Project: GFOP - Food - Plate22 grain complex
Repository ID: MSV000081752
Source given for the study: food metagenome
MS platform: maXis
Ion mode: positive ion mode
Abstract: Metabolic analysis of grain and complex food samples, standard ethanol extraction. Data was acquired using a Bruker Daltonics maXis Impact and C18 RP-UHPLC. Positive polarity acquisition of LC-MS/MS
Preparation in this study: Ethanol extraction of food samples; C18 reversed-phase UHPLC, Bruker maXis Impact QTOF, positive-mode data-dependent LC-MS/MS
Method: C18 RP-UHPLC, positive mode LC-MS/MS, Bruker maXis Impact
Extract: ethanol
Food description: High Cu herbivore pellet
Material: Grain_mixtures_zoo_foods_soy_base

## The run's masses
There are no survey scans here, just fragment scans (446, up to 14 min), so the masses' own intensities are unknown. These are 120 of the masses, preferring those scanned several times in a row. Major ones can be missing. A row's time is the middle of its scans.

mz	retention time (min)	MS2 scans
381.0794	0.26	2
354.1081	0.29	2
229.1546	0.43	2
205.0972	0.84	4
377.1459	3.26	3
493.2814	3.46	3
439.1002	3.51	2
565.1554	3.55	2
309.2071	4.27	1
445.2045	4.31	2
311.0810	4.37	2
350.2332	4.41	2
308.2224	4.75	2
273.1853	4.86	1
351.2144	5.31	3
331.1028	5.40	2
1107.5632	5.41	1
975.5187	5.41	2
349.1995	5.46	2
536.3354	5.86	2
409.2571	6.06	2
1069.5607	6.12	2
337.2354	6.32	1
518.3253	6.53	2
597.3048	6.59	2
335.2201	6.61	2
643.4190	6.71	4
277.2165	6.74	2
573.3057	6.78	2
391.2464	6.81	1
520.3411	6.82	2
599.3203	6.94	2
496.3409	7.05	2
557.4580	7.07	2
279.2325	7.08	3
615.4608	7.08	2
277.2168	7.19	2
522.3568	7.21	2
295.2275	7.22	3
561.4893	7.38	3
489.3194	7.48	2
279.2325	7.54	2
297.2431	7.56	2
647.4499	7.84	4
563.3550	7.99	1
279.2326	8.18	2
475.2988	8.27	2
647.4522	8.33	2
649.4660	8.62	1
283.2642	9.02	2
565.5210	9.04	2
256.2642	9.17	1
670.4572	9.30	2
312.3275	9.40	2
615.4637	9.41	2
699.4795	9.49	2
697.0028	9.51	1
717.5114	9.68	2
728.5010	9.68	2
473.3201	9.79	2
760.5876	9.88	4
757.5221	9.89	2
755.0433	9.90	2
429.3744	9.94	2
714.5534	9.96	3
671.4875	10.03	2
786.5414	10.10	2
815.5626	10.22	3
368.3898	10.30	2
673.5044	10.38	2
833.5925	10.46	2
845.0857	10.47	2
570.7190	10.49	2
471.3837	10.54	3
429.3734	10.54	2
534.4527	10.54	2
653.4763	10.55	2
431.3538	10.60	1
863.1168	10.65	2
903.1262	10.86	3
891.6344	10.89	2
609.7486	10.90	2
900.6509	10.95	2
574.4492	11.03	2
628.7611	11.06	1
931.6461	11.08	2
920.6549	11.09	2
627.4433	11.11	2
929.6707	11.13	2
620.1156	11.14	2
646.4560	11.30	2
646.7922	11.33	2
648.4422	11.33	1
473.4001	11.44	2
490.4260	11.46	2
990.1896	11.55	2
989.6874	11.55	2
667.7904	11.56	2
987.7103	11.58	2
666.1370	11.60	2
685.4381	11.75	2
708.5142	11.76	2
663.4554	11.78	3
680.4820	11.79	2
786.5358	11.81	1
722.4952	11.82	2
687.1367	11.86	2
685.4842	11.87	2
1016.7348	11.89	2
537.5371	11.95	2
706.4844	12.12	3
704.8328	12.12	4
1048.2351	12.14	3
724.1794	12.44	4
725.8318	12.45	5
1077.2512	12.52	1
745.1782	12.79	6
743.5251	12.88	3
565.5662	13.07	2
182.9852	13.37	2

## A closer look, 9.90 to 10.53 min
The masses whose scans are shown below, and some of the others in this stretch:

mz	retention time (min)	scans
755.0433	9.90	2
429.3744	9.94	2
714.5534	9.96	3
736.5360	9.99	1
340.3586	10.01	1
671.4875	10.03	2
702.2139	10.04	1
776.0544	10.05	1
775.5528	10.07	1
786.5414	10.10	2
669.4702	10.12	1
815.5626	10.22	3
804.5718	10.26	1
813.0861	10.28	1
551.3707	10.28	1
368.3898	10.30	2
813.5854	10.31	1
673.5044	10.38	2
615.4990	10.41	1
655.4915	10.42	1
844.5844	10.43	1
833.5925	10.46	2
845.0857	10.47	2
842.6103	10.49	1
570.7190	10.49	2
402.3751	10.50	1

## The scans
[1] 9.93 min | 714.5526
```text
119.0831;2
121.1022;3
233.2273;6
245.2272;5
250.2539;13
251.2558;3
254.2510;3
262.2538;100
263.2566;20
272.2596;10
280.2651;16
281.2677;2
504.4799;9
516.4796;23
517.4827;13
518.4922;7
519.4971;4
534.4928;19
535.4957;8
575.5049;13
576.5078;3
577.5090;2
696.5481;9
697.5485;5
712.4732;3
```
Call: A weak lead: HexCer 34:2;O3, C40H75NO9, [M+H]+.
Peak assignments: m/z 233.2273 C17H29+; m/z 245.2272 C18H29+; m/z 250.2539 C17H32N+; m/z 262.2538 C18H32N+; m/z 272.2596 C16H34NO2+; m/z 280.2651 C18H34NO+; m/z 504.4799 C33H62NO2+; m/z 516.4796 C34H62NO2+; m/z 517.4827 C31H65O5+; m/z 518.4922 C34H64NO2+; m/z 575.5049 C37H67O4+

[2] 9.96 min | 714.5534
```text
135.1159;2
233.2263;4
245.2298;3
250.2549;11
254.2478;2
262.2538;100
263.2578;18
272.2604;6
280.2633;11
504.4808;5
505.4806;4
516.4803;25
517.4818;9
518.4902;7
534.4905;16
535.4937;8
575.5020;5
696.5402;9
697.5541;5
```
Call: A weak lead: HexCer 34:2;O3, C40H75NO9, [M+H]+.
Peak assignments: m/z 233.2263 C17H29+; m/z 250.2549 C17H32N+; m/z 262.2538 C18H32N+; m/z 272.2604 C16H34NO2+; m/z 280.2633 C18H34NO+; m/z 504.4808 C33H62NO2+; m/z 516.4803 C34H62NO2+; m/z 518.4902 C34H64NO2+; m/z 534.4905 C34H64NO3+; m/z 575.5020 C37H67O4+; m/z 696.5402 C40H74NO8+ loss of H2O

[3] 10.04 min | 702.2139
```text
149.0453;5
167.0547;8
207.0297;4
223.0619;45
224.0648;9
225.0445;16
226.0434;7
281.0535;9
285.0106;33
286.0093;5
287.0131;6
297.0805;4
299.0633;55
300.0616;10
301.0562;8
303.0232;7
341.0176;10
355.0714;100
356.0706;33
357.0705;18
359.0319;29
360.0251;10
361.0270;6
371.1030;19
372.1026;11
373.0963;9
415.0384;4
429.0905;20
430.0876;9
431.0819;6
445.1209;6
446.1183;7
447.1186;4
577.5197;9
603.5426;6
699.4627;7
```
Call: Likely siloxane background ion.

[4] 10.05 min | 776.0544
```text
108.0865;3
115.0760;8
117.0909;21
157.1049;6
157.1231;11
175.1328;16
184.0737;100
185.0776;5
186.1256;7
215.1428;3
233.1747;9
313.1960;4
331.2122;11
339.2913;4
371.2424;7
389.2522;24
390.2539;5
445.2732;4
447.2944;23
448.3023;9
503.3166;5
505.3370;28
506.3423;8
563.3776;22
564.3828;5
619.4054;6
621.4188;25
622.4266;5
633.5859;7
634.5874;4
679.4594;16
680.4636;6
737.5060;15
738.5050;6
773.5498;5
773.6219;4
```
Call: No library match. No formula scored well. Small ions: 157.1231 C9H17O2+, 115.0760 C6H11O2+.

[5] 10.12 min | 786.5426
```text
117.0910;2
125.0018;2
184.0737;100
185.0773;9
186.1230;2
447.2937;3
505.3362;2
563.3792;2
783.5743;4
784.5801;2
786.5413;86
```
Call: Best ion formula, uncertain: C46H77NO7P+. Another ion of the same compound would help confirm this.
Peak assignments: m/z 184.0737 C5H15NO4P+; m/z 786.5413 precursor

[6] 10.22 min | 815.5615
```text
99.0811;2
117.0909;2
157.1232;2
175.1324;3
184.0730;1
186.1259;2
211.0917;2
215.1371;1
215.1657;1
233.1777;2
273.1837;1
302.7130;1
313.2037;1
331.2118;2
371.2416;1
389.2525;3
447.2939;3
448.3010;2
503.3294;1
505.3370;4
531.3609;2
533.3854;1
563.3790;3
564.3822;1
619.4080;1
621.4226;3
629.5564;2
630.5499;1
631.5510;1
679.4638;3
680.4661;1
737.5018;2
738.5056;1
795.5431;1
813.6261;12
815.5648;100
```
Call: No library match. No formula scored well. Small ions: 157.1232 C9H17O2+, 99.0811 C6H11O+.

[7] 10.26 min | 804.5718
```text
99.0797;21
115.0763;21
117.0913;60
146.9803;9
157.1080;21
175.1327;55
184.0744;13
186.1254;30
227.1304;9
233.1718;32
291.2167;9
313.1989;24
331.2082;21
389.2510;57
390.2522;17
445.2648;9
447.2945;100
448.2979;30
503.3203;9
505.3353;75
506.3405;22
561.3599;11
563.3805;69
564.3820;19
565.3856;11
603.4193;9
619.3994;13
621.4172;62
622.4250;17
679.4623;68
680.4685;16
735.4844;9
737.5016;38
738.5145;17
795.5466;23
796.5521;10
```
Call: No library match. No formula scored well. Small ions: 157.1080 C6H13N4O+, 115.0763 C6H11O2+.

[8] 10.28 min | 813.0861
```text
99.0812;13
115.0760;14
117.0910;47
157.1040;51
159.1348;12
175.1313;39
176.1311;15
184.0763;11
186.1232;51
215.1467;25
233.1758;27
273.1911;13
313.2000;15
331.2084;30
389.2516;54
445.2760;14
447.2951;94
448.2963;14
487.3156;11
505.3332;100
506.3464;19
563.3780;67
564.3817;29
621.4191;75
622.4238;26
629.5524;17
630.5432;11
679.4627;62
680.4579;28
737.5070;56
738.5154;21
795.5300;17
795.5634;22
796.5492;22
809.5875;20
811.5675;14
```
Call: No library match. No formula scored well. Small ions: 115.0760 C6H11O2+, 99.0812 C6H11O+.

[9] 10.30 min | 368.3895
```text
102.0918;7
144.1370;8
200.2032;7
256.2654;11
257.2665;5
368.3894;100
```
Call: Composition C24H50NO+; not identified further. This scan alone may not settle the call.

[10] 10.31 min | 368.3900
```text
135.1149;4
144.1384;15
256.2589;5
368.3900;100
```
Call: Composition C24H50NO+; not identified further.
Peak assignments: m/z 144.1384 C8H18NO+; m/z 368.3900 precursor

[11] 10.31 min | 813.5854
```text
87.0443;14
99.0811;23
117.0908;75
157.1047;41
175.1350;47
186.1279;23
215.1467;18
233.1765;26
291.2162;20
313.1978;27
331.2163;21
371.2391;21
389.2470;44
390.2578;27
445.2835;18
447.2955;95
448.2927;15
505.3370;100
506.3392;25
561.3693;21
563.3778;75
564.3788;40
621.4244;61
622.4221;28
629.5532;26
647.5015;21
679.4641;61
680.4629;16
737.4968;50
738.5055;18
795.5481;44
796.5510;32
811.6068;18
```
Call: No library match. No formula scored well. Small ions: 99.0811 C6H11O+, 87.0443 C4H7O2+.

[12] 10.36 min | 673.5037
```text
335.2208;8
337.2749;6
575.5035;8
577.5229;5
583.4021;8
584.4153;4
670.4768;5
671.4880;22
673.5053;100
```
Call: Best ion formula, uncertain: C39H70NaO7+. Another ion of the same compound would help confirm this.

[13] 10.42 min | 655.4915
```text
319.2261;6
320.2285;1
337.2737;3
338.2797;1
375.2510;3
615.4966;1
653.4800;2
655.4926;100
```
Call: Ion C39H68NaO6+, likely [M+Na]+ of C39H68O6; structure open.

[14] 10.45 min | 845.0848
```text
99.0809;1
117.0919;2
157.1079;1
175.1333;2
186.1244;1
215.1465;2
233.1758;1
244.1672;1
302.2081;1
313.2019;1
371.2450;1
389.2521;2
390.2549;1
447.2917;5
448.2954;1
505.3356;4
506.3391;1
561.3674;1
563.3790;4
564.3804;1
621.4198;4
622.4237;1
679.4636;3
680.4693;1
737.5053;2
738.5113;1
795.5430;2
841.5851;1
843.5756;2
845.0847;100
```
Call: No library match. No formula scored well. Small ions: 157.1079 C6H13N4O+, 117.0919 C6H13O2+, 99.0809 C6H11O+.

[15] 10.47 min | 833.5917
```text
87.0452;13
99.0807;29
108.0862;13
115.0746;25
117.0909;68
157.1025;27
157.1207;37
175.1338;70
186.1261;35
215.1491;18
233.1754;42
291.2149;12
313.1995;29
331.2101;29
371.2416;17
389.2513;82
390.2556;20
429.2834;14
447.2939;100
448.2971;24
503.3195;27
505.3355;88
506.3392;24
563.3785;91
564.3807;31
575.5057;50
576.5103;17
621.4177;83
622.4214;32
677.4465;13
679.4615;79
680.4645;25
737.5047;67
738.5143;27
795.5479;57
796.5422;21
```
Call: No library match. No formula scored well. Small ions: 87.0452 C4H7O2+.

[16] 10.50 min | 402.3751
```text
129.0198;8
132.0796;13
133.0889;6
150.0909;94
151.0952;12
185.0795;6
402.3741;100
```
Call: Best ion formula, uncertain: C27H48NO+. This scan alone may not settle the call.
Peak assignments: m/z 150.0909 C9H12NO+; m/z 402.3741 precursor

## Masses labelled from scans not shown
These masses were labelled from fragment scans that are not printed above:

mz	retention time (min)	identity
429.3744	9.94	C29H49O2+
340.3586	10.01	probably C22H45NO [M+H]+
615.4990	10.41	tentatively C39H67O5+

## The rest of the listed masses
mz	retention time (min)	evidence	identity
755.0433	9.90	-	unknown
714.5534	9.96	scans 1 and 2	tentatively HexCer 34:2;O3, C40H75NO9 [M+H]+
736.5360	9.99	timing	probably [M+Na]+ of the molecule that gives 714.5534 (tentatively HexCer 34:2;O3)
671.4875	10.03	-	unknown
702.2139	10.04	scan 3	probably a siloxane background ion
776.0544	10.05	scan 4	unknown
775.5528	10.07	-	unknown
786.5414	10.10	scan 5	tentatively C46H77NO7P+
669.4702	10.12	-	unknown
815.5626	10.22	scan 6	unknown
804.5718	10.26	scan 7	unknown
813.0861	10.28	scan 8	unknown
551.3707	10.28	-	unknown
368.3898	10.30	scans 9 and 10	probably C24H50NO+
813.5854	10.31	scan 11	unknown
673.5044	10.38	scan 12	tentatively C39H70NaO7+
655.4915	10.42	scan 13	probably C39H68O6 [M+Na]+
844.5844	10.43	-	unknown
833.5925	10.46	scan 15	unknown
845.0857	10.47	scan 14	unknown
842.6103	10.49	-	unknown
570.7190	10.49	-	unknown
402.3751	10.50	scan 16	tentatively C27H48NO+

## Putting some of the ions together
- At 9.96 min, 2 masses probably come from one molecule, tentatively HexCer 34:2;O3 (C40H75NO9): 714.5534 [M+H]+ and 736.5360 [M+Na]+.